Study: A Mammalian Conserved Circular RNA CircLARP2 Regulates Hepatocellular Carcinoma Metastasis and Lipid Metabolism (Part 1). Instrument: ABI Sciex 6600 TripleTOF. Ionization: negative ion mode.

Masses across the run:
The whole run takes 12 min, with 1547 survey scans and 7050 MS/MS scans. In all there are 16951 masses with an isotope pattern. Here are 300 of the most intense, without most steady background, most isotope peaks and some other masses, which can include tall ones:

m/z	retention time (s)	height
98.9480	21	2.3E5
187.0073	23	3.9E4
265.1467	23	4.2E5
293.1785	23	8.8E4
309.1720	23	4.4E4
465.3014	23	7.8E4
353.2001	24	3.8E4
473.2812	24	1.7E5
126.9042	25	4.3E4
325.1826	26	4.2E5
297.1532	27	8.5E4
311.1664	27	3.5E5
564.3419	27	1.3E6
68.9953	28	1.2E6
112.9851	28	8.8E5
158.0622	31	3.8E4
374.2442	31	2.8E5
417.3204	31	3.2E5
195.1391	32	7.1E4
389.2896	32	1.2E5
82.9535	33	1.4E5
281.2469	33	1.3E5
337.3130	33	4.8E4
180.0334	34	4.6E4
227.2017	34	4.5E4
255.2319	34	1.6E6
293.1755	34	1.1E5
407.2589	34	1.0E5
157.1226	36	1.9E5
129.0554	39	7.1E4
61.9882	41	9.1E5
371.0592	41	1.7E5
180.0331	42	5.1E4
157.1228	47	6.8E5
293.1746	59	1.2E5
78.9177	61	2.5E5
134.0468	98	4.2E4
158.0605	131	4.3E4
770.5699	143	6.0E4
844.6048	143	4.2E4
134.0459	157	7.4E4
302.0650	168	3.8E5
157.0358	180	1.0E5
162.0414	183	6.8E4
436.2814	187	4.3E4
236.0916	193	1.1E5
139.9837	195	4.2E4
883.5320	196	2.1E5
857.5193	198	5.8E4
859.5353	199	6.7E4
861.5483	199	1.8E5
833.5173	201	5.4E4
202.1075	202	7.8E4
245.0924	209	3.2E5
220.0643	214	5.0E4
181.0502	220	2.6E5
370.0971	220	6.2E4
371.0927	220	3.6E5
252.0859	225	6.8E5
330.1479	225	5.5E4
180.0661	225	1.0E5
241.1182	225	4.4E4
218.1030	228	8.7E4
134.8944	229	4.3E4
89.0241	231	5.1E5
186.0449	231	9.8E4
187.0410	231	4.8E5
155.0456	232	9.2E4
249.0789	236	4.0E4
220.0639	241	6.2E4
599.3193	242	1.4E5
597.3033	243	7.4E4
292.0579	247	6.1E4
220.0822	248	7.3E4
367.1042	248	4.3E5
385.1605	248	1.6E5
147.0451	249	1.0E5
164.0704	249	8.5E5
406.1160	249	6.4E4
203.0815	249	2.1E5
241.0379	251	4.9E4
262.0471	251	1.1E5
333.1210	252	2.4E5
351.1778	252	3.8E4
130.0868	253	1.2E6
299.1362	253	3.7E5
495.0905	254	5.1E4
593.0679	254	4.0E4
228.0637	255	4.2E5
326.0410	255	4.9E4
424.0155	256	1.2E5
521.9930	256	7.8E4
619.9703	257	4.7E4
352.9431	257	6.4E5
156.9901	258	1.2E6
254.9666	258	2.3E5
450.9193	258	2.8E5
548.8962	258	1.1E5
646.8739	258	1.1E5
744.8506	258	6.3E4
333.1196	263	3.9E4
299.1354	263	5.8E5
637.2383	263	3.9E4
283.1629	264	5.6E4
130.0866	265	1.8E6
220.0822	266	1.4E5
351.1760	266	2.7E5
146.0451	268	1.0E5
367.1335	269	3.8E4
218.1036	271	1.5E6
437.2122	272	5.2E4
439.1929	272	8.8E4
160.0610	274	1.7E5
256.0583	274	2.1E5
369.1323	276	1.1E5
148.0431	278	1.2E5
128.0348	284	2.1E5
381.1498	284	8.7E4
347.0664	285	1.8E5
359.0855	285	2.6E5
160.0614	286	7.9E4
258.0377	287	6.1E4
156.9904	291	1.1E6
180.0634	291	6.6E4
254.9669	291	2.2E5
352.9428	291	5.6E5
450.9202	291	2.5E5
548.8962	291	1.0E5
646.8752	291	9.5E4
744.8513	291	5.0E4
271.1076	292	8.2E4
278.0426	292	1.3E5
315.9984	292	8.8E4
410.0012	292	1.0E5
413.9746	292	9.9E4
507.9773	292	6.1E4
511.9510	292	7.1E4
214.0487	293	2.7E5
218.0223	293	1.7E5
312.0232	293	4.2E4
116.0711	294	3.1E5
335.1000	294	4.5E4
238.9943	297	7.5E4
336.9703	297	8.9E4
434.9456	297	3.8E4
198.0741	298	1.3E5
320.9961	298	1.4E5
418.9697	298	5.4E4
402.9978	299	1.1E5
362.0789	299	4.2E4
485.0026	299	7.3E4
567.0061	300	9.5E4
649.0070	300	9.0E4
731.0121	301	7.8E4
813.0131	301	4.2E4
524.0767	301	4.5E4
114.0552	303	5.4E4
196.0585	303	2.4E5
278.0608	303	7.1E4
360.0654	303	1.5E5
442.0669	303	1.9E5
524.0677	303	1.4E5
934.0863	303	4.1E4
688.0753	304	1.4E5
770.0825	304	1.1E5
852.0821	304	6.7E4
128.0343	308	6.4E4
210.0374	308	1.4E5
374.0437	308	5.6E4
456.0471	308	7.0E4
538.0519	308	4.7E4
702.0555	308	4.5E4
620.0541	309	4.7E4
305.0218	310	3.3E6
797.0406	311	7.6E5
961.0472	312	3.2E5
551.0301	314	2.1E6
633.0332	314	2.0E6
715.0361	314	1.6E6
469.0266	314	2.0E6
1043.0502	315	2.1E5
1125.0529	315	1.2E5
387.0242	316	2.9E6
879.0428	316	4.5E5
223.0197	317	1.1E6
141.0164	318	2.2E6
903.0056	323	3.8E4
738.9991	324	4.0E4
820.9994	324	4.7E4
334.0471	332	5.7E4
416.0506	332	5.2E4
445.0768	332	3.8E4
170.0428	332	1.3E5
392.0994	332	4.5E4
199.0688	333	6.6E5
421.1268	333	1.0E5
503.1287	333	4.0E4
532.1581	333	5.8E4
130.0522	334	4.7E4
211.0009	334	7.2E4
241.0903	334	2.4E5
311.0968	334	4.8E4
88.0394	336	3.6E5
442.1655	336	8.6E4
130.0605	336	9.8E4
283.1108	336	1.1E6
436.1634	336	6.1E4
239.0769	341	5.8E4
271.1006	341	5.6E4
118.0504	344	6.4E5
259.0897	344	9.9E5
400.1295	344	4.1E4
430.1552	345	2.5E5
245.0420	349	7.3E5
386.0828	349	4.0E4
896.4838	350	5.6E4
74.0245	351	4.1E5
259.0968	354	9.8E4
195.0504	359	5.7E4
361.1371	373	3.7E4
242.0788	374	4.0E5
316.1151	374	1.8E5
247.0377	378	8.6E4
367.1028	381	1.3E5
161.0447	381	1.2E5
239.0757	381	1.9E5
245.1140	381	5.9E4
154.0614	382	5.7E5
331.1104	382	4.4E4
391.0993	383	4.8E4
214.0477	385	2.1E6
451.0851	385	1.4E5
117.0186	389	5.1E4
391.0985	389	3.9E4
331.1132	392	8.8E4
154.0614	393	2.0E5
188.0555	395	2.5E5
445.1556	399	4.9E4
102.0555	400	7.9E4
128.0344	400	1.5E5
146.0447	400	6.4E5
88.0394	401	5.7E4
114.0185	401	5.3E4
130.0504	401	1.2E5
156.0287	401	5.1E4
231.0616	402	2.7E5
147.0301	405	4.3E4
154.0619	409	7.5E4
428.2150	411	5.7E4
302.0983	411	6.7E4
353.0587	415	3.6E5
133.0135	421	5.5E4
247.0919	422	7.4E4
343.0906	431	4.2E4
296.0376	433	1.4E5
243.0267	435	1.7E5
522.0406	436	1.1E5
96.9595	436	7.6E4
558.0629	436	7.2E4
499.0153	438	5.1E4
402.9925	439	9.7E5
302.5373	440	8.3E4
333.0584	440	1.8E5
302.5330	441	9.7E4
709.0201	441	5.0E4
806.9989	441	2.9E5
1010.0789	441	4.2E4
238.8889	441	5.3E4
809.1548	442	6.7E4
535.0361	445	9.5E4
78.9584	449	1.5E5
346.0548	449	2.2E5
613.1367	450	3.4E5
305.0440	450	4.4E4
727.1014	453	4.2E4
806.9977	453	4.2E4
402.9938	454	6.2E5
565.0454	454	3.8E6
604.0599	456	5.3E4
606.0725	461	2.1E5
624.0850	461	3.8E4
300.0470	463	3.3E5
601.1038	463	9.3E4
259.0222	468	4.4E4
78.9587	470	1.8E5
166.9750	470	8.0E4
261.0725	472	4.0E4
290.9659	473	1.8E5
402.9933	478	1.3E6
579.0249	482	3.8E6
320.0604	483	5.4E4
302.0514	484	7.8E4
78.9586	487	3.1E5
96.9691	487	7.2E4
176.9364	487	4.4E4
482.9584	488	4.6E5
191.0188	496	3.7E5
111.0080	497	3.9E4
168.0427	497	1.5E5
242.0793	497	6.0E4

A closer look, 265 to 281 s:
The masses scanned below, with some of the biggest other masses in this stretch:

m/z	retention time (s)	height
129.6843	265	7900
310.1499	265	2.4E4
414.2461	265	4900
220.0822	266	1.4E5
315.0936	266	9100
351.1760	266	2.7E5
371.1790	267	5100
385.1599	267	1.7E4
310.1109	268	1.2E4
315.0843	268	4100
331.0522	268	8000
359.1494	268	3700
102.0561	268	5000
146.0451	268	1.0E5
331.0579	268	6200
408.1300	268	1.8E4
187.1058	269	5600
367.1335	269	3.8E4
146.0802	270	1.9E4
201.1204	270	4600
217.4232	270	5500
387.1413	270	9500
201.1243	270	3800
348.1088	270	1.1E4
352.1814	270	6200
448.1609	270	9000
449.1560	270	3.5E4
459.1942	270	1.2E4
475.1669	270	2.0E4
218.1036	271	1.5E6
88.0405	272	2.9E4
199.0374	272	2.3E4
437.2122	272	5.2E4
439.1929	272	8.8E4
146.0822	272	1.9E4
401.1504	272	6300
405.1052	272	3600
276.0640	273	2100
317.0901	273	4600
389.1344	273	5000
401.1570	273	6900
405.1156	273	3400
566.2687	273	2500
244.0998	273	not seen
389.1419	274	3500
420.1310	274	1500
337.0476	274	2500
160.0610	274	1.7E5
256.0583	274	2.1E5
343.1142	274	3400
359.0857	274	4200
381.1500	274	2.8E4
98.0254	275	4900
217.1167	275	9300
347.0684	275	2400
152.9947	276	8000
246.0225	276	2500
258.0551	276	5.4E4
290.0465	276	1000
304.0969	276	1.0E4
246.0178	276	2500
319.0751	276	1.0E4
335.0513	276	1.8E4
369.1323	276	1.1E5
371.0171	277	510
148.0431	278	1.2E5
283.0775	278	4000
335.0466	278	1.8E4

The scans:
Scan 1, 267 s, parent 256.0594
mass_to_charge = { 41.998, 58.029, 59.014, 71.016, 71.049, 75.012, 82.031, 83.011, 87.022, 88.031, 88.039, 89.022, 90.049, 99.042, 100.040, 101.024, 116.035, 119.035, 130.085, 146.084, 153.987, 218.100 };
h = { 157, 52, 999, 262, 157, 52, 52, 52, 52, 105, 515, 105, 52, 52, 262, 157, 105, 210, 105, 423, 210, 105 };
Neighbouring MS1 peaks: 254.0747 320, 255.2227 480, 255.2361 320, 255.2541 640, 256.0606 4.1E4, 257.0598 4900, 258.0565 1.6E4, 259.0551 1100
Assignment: Peaks explained: 100.040 C4H6NO2-, 88.039 C3H6NO2-, 59.014 C2H3O2-. Tentatively N-acetylglucosamine, CC(=O)NC1C(O)OC(CO)C(O)C1O or a related isomer (C8H15NO6, [M+Cl]-). Class: Organooxygen compounds.
Possible structures (probability):
- N-acetylglucosamine, CC(=O)NC1C(O)OC(CO)C(O)C1O as [M+Cl]- 36%
- N-Acetyl-D-Mannosamine, CC(=O)NC(C=O)C(O)C(O)C(O)CO as [M+Cl]- 8%
- N-(2-chloroethyl)-2,3,4,5,6-pentahydroxyhexanamide, O=C(NCCCl)C(O)C(O)C(O)C(O)CO as [M-H]- 8%
- CC(=O)NC1C(O)OC(C(O)CO)C1O as [M+Cl]- (in silico) 3%
- other 45%

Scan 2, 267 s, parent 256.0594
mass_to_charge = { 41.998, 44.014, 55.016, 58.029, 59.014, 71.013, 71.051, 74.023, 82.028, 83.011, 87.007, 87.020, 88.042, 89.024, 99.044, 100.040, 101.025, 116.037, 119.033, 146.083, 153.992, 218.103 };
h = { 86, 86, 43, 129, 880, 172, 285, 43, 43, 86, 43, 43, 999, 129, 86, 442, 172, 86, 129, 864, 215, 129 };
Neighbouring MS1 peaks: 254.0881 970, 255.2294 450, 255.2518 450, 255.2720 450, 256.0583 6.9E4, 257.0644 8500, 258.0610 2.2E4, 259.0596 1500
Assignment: Ion formula C8H15ClNO6-; adduct and structure open. Class: Organooxygen compounds.

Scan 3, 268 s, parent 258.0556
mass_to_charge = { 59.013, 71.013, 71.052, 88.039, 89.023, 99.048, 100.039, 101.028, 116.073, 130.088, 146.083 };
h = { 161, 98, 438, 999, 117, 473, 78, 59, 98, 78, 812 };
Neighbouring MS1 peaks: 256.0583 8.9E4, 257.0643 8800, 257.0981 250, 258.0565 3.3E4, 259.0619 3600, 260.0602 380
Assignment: Tentative composition C8H15ClNO6-. The selected precursor is its M+2 isotope peak.

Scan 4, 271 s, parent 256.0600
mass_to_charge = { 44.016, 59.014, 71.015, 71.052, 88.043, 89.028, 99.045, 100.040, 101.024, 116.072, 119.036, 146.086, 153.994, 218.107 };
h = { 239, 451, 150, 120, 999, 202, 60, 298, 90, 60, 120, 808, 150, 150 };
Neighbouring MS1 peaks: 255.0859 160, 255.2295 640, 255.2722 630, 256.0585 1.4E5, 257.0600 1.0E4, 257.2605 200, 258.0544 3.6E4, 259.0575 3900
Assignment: Tentative composition C8H15ClNO6-. A better scan would help confirm this. Much of the strong signal is not assigned to this ion.

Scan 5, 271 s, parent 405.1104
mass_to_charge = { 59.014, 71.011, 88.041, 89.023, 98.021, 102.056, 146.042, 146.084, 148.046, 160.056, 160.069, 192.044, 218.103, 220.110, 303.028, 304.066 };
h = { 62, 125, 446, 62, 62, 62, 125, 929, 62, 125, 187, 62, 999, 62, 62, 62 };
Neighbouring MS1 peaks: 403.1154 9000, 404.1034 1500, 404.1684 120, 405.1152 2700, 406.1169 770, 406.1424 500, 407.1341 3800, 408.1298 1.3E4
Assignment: Small ions: 102.056 C4H8NO2-, 89.023 C3H5O3-, 88.041 C3H6NO2-, 59.014 C2H3O2-.

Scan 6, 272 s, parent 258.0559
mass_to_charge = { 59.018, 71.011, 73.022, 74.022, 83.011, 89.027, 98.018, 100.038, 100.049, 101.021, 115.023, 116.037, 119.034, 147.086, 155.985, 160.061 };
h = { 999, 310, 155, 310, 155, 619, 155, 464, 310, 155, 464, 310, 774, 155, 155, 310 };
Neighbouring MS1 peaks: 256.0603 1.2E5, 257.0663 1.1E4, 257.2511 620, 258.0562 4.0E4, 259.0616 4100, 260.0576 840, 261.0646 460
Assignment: Tentative composition C8H15ClNO6-. The selected precursor is its M+2 isotope peak.

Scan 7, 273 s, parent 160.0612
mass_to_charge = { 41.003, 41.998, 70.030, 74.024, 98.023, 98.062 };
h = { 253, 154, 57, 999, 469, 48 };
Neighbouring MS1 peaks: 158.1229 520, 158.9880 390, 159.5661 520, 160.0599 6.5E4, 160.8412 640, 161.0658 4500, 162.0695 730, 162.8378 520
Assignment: Assigned ions: 74.024 C2H4NO2-, 70.030 C3H4NO-, 41.998 CNO-, 41.003 C2HO-. C6H11NO4, [M-H]-, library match (level 2). SMILES C(C)(=O)NC(C(=O)O)C(C)O

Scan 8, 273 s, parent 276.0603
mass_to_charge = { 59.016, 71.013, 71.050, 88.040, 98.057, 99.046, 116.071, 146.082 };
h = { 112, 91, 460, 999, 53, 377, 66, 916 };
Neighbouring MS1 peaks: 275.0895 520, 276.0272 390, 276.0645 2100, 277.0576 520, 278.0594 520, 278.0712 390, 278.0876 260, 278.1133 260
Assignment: Tentative composition C9H16ClNNaO5-. This ion alone may not settle the call.

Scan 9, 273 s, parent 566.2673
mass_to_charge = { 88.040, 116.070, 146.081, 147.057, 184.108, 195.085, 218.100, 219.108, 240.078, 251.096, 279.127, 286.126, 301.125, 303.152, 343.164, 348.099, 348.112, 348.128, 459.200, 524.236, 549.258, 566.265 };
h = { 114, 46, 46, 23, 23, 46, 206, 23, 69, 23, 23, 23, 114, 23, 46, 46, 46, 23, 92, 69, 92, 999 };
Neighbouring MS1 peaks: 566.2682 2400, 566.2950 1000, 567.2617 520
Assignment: Small ions: 146.081 C6H12NO3-, 88.040 C3H6NO2-.

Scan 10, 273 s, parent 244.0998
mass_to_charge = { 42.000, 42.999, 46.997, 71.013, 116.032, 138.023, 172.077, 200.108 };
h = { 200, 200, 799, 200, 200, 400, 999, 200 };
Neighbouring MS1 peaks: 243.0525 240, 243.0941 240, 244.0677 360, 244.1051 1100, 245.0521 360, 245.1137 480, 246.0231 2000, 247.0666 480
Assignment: Tentative composition C14H14NO3-. A better scan would help confirm this. Much of the strong signal is not assigned to this ion.

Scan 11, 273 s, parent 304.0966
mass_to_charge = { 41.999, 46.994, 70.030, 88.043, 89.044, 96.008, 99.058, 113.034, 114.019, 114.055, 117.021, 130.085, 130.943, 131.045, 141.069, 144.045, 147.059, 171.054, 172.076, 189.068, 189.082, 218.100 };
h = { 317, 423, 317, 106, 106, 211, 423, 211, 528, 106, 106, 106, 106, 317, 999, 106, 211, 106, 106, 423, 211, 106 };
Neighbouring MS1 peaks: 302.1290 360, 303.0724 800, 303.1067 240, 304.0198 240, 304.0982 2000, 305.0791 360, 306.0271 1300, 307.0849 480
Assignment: Ion formula C11H18N3O5S-; adduct and structure open. Class: Carboxylic acids and derivatives. A better scan would help confirm this.

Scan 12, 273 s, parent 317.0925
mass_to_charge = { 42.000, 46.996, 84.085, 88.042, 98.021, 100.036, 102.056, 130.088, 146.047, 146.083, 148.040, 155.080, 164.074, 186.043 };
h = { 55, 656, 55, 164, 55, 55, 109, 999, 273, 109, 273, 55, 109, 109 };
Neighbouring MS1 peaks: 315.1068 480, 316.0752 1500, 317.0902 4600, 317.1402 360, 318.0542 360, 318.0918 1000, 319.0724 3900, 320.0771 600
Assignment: Small ions: 146.083 C6H12NO3-, 102.056 C4H8NO2-, 88.042 C3H6NO2-. Formula candidates: C11H17N4O5S- 0.10.

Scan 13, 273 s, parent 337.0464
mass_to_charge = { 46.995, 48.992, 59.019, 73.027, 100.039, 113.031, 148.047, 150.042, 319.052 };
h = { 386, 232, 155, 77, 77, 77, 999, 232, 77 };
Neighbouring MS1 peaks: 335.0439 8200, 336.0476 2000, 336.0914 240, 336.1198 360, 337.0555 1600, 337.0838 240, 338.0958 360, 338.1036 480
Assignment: Tentative composition C10H14N2O9P-. A better scan would help confirm this.

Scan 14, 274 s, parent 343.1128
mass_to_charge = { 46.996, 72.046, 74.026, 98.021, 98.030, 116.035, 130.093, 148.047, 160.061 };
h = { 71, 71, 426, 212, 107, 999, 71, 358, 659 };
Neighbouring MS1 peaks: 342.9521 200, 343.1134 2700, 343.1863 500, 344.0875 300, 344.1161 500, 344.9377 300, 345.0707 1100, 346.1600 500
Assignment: Small ions: 116.035 C4H6NO3-, 74.026 C2H4NO2-, 72.046 C3H6NO-.

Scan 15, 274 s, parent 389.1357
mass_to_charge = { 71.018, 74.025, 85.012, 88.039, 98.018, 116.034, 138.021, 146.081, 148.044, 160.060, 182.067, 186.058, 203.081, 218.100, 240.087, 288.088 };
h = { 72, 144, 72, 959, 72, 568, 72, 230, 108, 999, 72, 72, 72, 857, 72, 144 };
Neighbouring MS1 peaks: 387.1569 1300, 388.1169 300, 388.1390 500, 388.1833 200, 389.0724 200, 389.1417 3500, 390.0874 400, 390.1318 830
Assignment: Small ions: 146.081 C6H12NO3-, 88.039 C3H6NO2-, 74.025 C2H4NO2-.

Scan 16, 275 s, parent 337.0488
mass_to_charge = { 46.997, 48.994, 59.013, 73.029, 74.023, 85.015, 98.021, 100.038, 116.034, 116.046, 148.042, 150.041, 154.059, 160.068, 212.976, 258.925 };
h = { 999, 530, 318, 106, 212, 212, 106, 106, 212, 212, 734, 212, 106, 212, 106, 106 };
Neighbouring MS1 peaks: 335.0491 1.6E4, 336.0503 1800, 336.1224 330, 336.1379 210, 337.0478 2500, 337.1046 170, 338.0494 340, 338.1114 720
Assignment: Small ions: 73.029 C3H5O2-, 59.013 C2H3O2-.

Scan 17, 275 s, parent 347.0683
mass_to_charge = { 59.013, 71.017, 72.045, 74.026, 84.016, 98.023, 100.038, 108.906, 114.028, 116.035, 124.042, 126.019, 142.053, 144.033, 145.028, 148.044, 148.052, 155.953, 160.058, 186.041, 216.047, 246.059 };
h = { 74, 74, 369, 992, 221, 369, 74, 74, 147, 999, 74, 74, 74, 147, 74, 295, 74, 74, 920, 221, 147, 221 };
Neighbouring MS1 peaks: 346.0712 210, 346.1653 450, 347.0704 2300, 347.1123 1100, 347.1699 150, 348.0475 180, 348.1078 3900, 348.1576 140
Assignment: Small ions: 116.035 C4H6NO3-, 74.026 C2H4NO2-, 72.045 C3H6NO-, 59.013 C2H3O2-.

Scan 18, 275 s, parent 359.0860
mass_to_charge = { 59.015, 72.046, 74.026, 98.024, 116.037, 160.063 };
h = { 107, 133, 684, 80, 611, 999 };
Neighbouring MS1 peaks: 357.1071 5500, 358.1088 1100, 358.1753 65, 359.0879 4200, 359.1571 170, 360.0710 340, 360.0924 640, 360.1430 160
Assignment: Small ions: 74.026 C2H4NO2-, 72.046 C3H6NO-. Formula candidates: C17H15N2O7- 0.09.

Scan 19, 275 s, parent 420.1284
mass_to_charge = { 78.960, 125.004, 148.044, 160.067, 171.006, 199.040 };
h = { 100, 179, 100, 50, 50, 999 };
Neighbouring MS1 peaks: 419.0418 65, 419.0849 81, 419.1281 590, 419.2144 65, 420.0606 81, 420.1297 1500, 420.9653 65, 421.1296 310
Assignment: Formula candidates: C21H21ClF2N3O2- 0.90. If right, neutral C21H22ClF2N3O2, [M-H]-.

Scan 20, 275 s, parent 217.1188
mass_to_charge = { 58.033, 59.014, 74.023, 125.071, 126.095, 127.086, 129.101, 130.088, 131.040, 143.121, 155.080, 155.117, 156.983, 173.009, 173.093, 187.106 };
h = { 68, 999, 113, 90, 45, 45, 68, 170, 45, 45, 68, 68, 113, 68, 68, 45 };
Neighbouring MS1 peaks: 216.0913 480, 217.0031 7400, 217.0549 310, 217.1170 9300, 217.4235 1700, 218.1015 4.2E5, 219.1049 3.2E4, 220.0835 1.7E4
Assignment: Fragments: 130.088 C6H12NO2-, 125.071 C6H9N2O-, 59.014 C2H3O2-. Likely formula C9H18N2O4 ([M-H]-, ion C9H17N2O4-). The spectrum may be mixed.

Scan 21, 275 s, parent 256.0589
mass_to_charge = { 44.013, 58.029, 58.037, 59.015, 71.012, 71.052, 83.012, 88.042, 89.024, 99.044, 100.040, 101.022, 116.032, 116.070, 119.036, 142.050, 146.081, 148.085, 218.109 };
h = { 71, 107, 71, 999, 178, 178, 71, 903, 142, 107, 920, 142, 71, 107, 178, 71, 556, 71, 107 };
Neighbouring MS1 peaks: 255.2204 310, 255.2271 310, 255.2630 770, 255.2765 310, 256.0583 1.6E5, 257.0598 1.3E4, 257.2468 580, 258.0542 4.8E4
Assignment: Tentative composition C8H15ClNO6-. A better scan would help confirm this.

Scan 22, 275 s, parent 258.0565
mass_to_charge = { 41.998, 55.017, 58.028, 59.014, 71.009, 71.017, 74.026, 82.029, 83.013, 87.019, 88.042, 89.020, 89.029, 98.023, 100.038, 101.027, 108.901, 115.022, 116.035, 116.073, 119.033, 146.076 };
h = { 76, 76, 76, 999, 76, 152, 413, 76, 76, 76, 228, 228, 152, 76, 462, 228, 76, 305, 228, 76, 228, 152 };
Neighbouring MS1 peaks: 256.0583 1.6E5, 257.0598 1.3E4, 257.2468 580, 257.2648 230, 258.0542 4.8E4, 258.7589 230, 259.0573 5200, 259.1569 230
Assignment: Tentative composition C8H11F3NO5-. This ion alone may not settle the call.

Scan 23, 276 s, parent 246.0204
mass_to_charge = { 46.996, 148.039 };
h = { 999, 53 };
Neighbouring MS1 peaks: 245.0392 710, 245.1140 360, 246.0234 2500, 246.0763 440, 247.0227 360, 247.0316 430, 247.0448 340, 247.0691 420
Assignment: Formula candidates: C7H8N3O5S- 0.21; C12H8NO3S- 0.16.

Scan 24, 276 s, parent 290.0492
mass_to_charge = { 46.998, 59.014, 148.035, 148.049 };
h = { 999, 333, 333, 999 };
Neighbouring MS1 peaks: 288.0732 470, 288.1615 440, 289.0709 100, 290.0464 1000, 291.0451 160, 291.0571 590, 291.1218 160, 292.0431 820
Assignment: Tentative composition C8H11F3NO7-. This ion alone may not settle the call.

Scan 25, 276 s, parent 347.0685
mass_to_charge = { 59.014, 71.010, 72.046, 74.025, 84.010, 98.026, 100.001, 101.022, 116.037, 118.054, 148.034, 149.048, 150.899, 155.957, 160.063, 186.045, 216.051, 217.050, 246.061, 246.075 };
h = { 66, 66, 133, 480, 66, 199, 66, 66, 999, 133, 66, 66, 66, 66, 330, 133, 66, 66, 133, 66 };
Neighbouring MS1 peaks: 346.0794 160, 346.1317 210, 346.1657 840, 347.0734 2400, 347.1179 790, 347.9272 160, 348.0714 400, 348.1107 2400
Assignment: Small ions: 98.026 C4H4NO2-, 84.010 C3H2NO2-, 74.025 C2H4NO2-, 72.046 C3H6NO-, 59.014 C2H3O2-.

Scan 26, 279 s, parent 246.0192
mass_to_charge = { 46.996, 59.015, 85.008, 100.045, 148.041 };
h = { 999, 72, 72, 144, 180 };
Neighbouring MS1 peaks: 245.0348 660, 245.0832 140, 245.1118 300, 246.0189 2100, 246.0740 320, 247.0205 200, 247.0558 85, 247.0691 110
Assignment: Formula candidates: C7H8N3O5S- 0.32.

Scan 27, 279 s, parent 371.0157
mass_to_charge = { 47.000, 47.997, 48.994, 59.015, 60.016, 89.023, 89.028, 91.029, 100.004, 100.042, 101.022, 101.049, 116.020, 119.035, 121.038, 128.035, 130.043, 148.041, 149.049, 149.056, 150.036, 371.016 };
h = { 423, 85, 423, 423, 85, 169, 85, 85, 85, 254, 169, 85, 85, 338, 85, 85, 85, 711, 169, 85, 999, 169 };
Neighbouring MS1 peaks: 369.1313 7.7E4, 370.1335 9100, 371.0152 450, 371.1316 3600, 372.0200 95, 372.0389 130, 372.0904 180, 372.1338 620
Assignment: Small ions: 128.035 C5H6NO3-, 100.004 C3H2NO3-, 89.023 C3H5O3-. The spectrum may be mixed.

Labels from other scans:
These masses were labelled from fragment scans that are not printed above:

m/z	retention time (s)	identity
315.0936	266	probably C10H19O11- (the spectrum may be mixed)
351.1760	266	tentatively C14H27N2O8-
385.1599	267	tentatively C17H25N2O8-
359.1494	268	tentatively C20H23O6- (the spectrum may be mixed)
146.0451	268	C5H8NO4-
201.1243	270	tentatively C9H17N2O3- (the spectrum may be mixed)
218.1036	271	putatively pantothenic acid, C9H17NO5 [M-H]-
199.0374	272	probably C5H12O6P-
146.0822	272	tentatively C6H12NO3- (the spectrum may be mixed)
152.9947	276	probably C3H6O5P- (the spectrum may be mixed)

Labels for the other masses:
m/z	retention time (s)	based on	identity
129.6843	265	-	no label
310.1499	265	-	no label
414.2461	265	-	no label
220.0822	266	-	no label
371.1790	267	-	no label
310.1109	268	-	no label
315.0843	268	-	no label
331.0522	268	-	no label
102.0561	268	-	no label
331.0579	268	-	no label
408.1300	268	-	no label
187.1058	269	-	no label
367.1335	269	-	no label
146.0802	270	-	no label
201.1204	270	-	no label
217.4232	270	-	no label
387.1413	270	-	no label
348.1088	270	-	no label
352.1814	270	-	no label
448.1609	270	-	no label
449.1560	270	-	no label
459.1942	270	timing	probably [2M+Na-2H]- of the molecule that gives 218.1036 (putatively pantothenic acid)
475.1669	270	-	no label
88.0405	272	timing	probably an in-source fragment of the molecule that gives 256.0583 (tentatively N-acetylglucosamine or an isomer)
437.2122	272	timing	probably [2M-H]- of the molecule that gives 218.1036 (putatively pantothenic acid)
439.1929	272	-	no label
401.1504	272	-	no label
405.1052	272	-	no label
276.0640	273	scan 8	tentatively C9H16ClNNaO5-
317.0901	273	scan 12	no label
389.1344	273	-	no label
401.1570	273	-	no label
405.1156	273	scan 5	no label
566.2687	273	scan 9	no label
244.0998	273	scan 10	tentatively C14H14NO3- (the spectrum may be mixed) (not in the survey scan, so doubtful)
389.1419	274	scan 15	no label
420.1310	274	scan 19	no label
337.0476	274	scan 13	tentatively C10H14N2O9P-
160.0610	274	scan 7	putatively CC(=O)NC(C(=O)O)C(C)O, C6H11NO4 [M-H]-
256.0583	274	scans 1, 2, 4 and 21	tentatively N-acetylglucosamine or an isomer, C8H15NO6 [M+Cl]-
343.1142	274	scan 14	no label
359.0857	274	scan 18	no label
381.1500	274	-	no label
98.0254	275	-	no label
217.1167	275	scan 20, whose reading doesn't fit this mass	no label
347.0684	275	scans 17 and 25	no label
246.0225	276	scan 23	no label
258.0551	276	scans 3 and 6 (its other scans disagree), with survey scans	probably an isotope peak of 256.0583
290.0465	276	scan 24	tentatively C8H11F3NO7-
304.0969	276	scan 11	probably C11H18N3O5S-
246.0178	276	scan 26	no label
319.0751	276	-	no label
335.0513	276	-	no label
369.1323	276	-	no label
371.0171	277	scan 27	no label
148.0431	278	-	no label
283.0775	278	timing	probably [M+NO3]- of the molecule that gives 256.0583 (tentatively N-acetylglucosamine or an isomer)
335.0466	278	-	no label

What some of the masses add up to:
- At 271 s, 3 masses probably come from one molecule, putatively pantothenic acid (C9H17NO5): 218.1036 [M-H]-, 437.2122 [2M-H]- and 459.1942 [2M+Na-2H]-.
- At 274 s, 3 masses probably come from one molecule, tentatively N-acetylglucosamine or an isomer (C8H15NO6): 256.0583 [M+Cl]-, 283.0775 [M+NO3]- and 88.0405 fragment.